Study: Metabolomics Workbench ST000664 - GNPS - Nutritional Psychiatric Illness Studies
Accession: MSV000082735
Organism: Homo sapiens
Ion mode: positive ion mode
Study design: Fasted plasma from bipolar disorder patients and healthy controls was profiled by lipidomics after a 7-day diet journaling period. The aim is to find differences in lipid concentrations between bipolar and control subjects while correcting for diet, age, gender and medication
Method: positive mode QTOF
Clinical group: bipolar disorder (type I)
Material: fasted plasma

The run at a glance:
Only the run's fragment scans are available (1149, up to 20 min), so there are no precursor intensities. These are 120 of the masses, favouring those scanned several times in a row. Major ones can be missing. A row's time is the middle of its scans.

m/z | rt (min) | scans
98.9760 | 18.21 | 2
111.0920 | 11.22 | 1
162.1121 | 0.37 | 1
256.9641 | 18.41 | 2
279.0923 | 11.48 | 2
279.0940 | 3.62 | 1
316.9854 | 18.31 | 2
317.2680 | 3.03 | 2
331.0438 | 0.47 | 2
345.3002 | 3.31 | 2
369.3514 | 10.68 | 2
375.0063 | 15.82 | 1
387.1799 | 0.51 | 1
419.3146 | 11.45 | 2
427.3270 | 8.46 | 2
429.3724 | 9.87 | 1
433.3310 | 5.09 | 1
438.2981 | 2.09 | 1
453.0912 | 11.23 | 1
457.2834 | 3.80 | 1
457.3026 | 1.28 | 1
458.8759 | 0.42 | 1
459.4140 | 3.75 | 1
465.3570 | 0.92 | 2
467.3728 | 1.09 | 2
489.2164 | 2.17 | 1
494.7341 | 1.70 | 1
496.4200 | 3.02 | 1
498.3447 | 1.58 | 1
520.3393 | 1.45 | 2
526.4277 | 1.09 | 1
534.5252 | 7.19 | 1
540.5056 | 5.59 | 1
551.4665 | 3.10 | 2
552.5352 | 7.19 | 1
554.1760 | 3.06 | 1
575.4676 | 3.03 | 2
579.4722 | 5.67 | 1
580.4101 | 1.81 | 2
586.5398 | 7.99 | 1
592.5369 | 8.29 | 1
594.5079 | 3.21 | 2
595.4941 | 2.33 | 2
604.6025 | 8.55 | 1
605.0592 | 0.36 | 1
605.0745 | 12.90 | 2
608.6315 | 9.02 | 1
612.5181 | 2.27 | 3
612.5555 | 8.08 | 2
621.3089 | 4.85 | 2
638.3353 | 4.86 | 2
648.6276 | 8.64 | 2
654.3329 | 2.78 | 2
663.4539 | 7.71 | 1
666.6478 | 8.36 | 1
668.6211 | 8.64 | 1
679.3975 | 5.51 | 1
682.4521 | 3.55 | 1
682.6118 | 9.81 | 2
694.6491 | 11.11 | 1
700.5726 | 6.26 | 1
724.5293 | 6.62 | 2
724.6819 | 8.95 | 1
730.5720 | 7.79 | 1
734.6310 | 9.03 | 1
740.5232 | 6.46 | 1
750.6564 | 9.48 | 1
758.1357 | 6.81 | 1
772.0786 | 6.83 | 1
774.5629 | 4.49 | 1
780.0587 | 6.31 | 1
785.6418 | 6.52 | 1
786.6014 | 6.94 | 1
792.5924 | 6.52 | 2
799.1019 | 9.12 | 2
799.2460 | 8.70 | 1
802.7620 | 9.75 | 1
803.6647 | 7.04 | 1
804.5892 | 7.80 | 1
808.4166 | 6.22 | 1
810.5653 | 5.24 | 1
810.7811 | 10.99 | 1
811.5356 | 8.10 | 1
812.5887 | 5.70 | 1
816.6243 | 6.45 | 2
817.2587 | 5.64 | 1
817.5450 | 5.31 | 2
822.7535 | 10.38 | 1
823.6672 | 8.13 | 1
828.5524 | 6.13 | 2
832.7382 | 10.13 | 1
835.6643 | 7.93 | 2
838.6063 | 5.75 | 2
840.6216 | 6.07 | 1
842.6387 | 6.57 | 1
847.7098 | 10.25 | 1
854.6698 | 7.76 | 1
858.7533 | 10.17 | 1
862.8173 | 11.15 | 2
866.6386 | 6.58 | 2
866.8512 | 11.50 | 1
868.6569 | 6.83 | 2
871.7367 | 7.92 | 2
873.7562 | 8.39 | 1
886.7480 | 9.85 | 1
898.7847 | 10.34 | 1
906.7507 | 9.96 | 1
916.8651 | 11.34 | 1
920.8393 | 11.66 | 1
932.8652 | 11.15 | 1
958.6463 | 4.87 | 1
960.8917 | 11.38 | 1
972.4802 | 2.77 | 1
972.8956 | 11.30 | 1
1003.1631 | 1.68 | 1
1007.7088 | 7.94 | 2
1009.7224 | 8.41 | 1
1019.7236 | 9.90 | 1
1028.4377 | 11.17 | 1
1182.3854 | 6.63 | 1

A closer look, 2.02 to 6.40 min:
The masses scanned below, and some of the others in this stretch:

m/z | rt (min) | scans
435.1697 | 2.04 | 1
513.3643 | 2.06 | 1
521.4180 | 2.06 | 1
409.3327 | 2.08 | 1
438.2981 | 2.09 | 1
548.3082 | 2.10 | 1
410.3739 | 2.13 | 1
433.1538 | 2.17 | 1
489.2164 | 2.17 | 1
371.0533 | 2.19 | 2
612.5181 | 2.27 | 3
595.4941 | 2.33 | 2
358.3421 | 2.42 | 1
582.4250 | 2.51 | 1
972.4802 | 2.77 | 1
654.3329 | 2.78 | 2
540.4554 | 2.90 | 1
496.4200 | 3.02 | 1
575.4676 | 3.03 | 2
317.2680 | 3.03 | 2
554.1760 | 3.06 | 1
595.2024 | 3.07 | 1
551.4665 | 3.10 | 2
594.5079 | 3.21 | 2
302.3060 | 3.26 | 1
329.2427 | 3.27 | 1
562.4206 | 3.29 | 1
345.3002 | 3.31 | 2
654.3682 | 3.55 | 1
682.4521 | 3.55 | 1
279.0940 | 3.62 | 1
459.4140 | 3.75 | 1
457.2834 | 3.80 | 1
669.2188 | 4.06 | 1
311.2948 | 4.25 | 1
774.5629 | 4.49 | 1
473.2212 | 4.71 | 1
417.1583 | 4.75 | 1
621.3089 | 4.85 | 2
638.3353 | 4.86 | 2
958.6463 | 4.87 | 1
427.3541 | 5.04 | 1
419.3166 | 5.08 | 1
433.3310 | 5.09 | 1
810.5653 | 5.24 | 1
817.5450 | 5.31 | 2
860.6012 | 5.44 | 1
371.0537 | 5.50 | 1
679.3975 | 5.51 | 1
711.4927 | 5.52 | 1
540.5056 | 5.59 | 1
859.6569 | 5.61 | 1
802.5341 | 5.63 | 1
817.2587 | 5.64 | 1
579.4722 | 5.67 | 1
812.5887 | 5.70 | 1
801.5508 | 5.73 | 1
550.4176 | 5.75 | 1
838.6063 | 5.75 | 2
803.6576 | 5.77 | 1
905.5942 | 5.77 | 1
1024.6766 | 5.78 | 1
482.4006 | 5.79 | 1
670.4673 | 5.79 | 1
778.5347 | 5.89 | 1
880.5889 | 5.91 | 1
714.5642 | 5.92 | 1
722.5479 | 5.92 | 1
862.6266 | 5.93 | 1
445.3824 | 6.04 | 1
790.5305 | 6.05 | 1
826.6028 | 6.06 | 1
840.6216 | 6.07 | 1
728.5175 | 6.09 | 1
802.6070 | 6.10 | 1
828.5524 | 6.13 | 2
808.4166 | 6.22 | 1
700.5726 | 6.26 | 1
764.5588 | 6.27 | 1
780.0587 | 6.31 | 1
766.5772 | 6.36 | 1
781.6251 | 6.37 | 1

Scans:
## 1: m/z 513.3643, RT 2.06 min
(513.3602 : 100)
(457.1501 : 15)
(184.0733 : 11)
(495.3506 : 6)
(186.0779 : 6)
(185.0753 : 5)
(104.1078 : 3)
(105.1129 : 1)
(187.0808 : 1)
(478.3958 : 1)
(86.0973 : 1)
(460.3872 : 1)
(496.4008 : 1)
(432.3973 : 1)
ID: Fragments with one fitting formula: 104.1078 C5H14NO+, 86.0973 C5H12N+. Possible markers: 104.1078 (choline).

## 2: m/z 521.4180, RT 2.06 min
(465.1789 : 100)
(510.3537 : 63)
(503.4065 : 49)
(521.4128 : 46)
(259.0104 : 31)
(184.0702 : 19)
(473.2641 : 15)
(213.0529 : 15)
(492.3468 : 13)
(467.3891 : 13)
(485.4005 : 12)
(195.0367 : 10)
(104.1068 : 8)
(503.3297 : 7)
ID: Tentative composition C32H57O5+. This scan alone may not settle the call. Much of the strong signal is not assigned to this ion.

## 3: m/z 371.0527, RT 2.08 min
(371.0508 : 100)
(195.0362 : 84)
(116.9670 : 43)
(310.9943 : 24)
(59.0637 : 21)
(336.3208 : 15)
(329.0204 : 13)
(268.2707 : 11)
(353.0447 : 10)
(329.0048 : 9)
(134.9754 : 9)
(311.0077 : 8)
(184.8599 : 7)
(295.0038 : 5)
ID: Likely metal adduct ion. This scan alone may not settle the call.

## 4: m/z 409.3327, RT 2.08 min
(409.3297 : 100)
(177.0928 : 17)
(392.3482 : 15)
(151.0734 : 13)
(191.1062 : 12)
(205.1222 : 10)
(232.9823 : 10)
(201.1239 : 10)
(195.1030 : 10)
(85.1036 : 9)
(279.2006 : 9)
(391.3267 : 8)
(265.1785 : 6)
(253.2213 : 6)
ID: Tentative composition C25H45O4+. This scan alone may not settle the call.

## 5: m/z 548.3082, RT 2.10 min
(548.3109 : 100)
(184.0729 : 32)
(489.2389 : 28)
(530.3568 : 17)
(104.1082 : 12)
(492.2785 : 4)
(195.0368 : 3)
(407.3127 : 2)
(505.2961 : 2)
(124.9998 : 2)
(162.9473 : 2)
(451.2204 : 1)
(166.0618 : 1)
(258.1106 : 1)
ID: Neutral losses: C3H9N to 489.2389. Fragments with one fitting formula: 104.1082 C5H14NO+. Possible markers: 104.1082 (choline).

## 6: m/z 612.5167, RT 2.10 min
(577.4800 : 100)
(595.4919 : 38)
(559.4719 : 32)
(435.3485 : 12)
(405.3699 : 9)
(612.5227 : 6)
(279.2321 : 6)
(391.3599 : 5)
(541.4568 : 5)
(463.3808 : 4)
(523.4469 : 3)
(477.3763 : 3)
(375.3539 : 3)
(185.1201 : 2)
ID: Assigned product ions: 595.4919 C36H67O6+, 577.4800 C36H65O5+, 559.4719 C36H63O4+, 391.3599 C26H47O2+, 279.2321 C18H31O2+. Likely formula C36H66O6 ([M+NH4]+, ion C36H70NO6+).

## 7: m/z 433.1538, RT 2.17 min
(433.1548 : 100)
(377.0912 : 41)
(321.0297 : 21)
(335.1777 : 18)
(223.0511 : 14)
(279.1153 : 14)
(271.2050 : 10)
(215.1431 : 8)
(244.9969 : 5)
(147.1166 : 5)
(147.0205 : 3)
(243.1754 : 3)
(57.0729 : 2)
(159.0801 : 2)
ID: Neutral losses: C4H8 to 377.0912, H3PO4 to 335.1777. Fragments with one fitting formula: 147.1166 C11H15+.

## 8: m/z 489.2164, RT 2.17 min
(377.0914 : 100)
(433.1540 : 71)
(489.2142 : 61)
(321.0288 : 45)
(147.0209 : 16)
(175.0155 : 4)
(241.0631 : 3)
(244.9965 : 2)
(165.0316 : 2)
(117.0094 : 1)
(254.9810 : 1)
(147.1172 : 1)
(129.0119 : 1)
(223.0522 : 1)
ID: Tentative composition C23H39O7P2+. This ion alone may not settle the call.

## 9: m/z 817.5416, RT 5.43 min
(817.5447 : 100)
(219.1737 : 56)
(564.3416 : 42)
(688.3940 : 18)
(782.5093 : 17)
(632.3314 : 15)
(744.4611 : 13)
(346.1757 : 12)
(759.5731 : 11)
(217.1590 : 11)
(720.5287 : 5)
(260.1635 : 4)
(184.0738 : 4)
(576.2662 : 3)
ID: Tentative composition C48H73N4O7+. Likely class: Benzene and substituted derivatives. This scan alone may not settle the call.

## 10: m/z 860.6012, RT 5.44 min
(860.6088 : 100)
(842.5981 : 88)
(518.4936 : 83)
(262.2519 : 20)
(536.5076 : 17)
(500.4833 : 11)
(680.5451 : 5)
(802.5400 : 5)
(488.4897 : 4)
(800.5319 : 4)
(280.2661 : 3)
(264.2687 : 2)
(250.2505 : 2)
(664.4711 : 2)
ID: Assigned ions: 842.5981 C46H84NO12+, 536.5076 C34H66NO3+, 518.4936 C34H64NO2+, 262.2519 C18H32N+. A weak lead: Hex2Cer 34:2;O2, C46H85NO13, [M+H]+.

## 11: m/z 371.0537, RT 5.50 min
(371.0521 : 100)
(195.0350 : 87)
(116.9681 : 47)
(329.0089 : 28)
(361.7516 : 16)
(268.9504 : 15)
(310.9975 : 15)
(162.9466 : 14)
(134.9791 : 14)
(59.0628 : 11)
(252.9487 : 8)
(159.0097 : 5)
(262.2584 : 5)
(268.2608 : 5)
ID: Likely metal adduct ion.

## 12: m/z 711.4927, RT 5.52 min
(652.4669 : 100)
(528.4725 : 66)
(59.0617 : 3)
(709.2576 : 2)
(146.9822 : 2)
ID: Tentative composition C42H67N2O7+. This ion alone may not settle the call.

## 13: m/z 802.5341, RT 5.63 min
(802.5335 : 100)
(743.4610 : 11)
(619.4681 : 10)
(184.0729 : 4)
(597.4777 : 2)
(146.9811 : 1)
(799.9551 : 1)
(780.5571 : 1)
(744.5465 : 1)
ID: Assigned ions: 743.4610 C41H69NaO8P+, 146.9811 C2H5NaO4P+. Probably PC 36:5, C44H78NO8P, as [M+Na]+.

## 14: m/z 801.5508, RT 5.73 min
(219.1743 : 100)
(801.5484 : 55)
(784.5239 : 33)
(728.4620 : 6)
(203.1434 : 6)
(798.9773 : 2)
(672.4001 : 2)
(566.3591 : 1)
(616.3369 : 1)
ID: Fragments: 784.5239 C48H70N3O6+, 728.4620 C44H62N3O6+, 219.1743 C15H23O+, 203.1434 C14H19O+. Tentatively Irganox 3114, CC(C)(C)c1cc(Cn2c(=O)n(Cc3cc(C(C)(C)C)c(O)c(C(C)(C)C)c3)c(=O)n(Cc3cc(C(C)(C)C)c(O)c(C(C)(C)C)c3)c2=O)cc(C(C)(C)C)c1O (C48H69N3O6, [M+NH4]+). Likely class: Benzene and substituted derivatives.
Possible structures for C48H69N3O6 [M+NH4]+ (probability): Irganox 3114, CC(C)(C)c1cc(Cn2c(=O)n(Cc3cc(C(C)(C)C)c(O)c(C(C)(C)C)c3)c(=O)n(Cc3cc(C(C)(C)C)c(O)c(C(C)(C)C)c3)c2=O)cc(C(C)(C)C)c1O 0.66; other 0.34

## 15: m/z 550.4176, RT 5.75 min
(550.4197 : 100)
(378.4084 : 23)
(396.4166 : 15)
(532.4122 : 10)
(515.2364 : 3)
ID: Fragments: 532.4122 C29H59NO5P+, 378.4084 C26H52N+. Likely formula C29H60NO6P ([M+H]+, ion C29H61NO6P+).

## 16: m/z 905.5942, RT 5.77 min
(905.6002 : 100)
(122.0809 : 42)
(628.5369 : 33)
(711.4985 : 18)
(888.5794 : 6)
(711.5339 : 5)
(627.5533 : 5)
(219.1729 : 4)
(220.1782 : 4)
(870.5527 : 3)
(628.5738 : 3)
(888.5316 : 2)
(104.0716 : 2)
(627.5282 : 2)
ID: Tentative composition C47H87NO13P+. What was isolated is the M+1 isotope of that ion.

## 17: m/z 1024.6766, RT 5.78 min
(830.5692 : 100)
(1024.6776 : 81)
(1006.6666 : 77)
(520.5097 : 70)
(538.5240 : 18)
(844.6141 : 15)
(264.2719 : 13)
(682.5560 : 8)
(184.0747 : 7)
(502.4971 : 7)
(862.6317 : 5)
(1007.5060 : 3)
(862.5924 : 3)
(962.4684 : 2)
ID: Fragment formulas: 1006.6666 C52H96NO17+, 844.6141 C46H86NO12+, 830.5692 C44H80NO13+. Likely formula C52H97NO18 ([M+H]+, ion C52H98NO18+). Likely class: Sphingolipids.
Possible structures for C52H97NO18 [M+H]+ (probability): CCCCCCCCCCCCCC=CC(O)C(COC1OC(CO)C(OC2OC(CO)C(OC3OC(CO)C(O)C(O)C3O)C(O)C2O)C(O)C1O)NC(=O)CCCCCCCCCCCCCCC 0.11; CCCCCCCCCCCCCCCCCCCCCCCCCCCC=CC(O)C(COC1OC(CO)C(OC2OC(CO)C(OC3OC(CO)C(O)C(O)C3O)C(O)C2O)C(O)C1O)NC(C)=O 0.07; iGb3Cer d18:0/16:1, CCCCCCC=CCCCCCCCC(=O)NC(COC1OC(CO)C(OC2OC(CO)C(O)C(OC3OC(CO)C(O)C(O)C3O)C2O)C(O)C1O)C(O)CCCCCCCCCCCCCCC 0.04; CCCCCCCCCCCCCC=CC(O)C(COC1OC(COC2OC(COC3OC(CO)C(O)C(O)C3O)C(O)C(O)C2O)C(O)C(O)C1O)NC(=O)CCCCCCCCCCCCCCC 0.04; other 0.74

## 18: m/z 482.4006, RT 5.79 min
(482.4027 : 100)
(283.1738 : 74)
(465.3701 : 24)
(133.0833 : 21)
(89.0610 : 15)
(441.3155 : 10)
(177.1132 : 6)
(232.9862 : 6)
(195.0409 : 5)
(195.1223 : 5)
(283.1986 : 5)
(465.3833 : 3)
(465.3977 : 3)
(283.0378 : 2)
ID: Assigned ions: 283.1738 C12H27O7+, 195.1223 C8H19O5+. Likely formula C25H52O7 ([M+NH4]+, ion C25H56NO7+).
Possible structures for C25H52O7 [M+NH4]+ (probability): CCCCCCCCCCCCCOCCOCCOCCOCCOCCOCCO 0.19; CCCCCCCCCCCC(C)OCCOCCOCCOCCOCCOCCO (in silico) 0.10; other 0.71

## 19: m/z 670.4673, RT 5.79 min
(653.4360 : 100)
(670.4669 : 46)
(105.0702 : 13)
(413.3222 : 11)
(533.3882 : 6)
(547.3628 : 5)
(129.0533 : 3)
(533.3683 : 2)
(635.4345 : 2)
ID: Tentative composition C40H64NO7+. This scan alone may not settle the call.

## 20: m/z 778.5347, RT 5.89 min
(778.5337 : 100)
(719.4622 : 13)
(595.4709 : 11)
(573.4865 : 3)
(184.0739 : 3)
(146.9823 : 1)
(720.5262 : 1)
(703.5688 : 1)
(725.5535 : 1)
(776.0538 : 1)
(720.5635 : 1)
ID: Assigned ions: 719.4622 C39H69NaO8P+, 146.9823 C2H5NaO4P+. Tentative composition C42H78NNaO8P+.

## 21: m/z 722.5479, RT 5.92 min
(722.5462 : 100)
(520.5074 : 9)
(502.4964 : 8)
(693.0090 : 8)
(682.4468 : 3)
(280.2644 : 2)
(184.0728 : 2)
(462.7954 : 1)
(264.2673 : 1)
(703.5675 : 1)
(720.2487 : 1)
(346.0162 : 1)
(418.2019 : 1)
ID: Tentative composition C40H78NNaO6P+. This ion alone may not settle the call.

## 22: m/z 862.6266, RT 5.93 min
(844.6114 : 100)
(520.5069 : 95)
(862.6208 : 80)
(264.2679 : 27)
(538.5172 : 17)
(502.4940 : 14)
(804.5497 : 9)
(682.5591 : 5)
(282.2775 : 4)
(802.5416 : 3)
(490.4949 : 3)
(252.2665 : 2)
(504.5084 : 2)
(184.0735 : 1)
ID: Peaks explained: 844.6114 C46H86NO12+, 520.5069 C34H66NO2+. A weak lead: Hex2Cer 34:1;O2, C46H87NO13, [M+H]+.

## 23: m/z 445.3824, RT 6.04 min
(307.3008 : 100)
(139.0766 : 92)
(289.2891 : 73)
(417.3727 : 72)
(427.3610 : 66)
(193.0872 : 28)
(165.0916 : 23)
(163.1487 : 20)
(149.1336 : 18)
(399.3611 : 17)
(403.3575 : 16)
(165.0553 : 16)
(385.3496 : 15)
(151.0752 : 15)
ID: Fragments with one fitting formula: 163.1487 C12H19+, 149.1336 C11H17+, 139.0766 C8H11O2+.

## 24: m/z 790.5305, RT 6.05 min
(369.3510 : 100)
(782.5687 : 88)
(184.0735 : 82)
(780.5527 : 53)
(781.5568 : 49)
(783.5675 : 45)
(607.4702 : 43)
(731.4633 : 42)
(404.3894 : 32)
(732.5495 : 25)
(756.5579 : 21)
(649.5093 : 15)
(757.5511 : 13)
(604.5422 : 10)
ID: Tentative composition C43H78NNaO8P+. This scan alone may not settle the call.

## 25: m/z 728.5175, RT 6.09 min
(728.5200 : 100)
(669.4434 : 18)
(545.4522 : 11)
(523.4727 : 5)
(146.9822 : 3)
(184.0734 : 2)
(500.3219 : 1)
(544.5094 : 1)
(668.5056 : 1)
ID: Peaks explained: 669.4434 C35H67NaO8P+, 146.9822 C2H5NaO4P+. Likely formula C38H76NO8P ([M+Na]+, ion C38H76NNaO8P+). Likely class: Glycerophospholipids.

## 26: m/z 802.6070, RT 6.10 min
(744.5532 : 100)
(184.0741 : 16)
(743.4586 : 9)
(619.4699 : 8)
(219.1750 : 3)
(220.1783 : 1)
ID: Tentative composition C43H85N3O8P+. This ion alone may not settle the call.

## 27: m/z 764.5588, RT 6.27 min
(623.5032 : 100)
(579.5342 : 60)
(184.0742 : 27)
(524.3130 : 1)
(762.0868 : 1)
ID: Tentative composition C44H79NO7P+. This scan alone may not settle the call.

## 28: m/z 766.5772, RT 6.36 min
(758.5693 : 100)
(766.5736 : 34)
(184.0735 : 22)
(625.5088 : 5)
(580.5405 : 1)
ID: Composition C44H81NO7P+; not identified further. Much of the strong signal is not assigned to this ion.

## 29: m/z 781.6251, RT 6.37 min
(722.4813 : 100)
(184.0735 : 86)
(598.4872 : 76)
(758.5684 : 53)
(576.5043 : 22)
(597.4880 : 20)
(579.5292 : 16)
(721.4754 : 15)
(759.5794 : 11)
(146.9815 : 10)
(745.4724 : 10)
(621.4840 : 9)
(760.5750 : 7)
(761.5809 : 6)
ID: Composition C45H86N2O6P+; not identified further. Likely class: Sphingolipids. This scan alone may not settle the call.

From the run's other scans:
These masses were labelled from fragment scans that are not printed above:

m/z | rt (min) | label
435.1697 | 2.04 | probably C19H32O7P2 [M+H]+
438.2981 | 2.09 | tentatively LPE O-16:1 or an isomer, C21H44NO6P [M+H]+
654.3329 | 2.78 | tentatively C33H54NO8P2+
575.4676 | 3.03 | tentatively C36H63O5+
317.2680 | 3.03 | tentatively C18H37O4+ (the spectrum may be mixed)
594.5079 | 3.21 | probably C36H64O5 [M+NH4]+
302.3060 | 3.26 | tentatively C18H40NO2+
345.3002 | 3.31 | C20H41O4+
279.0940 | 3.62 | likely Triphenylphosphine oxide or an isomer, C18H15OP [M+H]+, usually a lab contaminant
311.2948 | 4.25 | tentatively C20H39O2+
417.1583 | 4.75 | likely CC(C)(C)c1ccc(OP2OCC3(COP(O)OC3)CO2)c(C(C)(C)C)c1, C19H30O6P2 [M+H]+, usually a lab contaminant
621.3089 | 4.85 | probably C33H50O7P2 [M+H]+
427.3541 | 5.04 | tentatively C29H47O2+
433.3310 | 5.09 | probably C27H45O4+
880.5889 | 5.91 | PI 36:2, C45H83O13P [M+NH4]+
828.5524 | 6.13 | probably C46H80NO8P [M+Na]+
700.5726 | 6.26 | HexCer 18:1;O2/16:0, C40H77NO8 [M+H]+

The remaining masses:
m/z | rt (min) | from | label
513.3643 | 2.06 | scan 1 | unassigned
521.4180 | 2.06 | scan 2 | tentatively C32H57O5+ (the spectrum may be mixed)
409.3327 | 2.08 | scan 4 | tentatively C25H45O4+
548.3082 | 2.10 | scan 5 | unassigned
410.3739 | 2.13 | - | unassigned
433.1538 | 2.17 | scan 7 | unassigned
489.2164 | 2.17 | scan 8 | tentatively C23H39O7P2+
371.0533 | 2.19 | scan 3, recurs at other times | probably a metal adduct ion (perhaps background, or a peak's tail)
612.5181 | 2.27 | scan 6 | probably C36H66O6 [M+NH4]+
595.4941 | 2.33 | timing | probably [M+H]+ of the molecule that gives 612.5181 (C36H66O6)
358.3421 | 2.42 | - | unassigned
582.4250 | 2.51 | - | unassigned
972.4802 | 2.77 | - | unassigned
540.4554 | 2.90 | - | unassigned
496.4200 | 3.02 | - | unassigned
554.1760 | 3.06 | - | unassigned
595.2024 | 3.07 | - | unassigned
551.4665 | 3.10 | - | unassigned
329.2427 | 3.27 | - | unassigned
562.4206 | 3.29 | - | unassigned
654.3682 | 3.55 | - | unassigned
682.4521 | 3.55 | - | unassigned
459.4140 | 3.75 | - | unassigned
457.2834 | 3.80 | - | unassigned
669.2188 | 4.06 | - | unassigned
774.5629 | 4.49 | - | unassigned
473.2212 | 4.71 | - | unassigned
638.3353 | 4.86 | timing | probably [M+NH4]+ of the molecule that gives 621.3089 (C33H50O7P2)
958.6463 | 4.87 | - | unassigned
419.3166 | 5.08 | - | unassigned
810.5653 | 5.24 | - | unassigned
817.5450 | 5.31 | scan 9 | tentatively C48H73N4O7+
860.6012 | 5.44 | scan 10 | tentatively Hex2Cer 34:2;O2, C46H85NO13 [M+H]+
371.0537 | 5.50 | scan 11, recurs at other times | probably a metal adduct ion (perhaps background, or a peak's tail)
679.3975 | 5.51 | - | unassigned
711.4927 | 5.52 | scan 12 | tentatively C42H67N2O7+
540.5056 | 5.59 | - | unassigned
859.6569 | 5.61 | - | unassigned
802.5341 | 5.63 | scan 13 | likely PC 36:5, C44H78NO8P [M+Na]+
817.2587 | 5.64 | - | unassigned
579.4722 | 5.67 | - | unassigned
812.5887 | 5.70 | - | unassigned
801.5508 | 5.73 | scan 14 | tentatively Irganox 3114, C48H69N3O6 [M+NH4]+, usually a lab contaminant
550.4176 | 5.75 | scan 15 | probably C29H60NO6P [M+H]+
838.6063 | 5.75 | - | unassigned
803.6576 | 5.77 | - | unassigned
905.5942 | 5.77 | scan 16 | perhaps an isotope peak of C47H87NO13P+
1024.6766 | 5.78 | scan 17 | probably C52H97NO18 [M+H]+
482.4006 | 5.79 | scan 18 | probably C25H52O7 [M+NH4]+
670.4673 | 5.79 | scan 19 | tentatively C40H64NO7+
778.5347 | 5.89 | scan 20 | tentatively C42H78NNaO8P+
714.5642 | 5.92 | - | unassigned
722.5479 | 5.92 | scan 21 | tentatively C40H78NNaO6P+
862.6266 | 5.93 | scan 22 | tentatively Hex2Cer 34:1;O2, C46H87NO13 [M+H]+
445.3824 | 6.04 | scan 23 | unassigned
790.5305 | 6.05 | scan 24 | tentatively C43H78NNaO8P+
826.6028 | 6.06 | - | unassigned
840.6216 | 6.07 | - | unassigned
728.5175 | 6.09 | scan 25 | probably C38H76NO8P [M+Na]+
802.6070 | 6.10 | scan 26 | tentatively C43H85N3O8P+
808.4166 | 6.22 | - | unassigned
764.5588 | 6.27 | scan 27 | tentatively C44H79NO7P+
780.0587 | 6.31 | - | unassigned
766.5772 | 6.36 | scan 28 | probably C44H81NO7P+ (the spectrum may be mixed)
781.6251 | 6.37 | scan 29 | probably C45H86N2O6P+

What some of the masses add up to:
- At 2.27 min, 2 masses probably come from one molecule, C36H66O6: 612.5181 [M+NH4]+ and 595.4941 [M+H]+.
- At 4.85 min, 2 masses probably come from one molecule, C33H50O7P2: 621.3089 [M+H]+ and 638.3353 [M+NH4]+.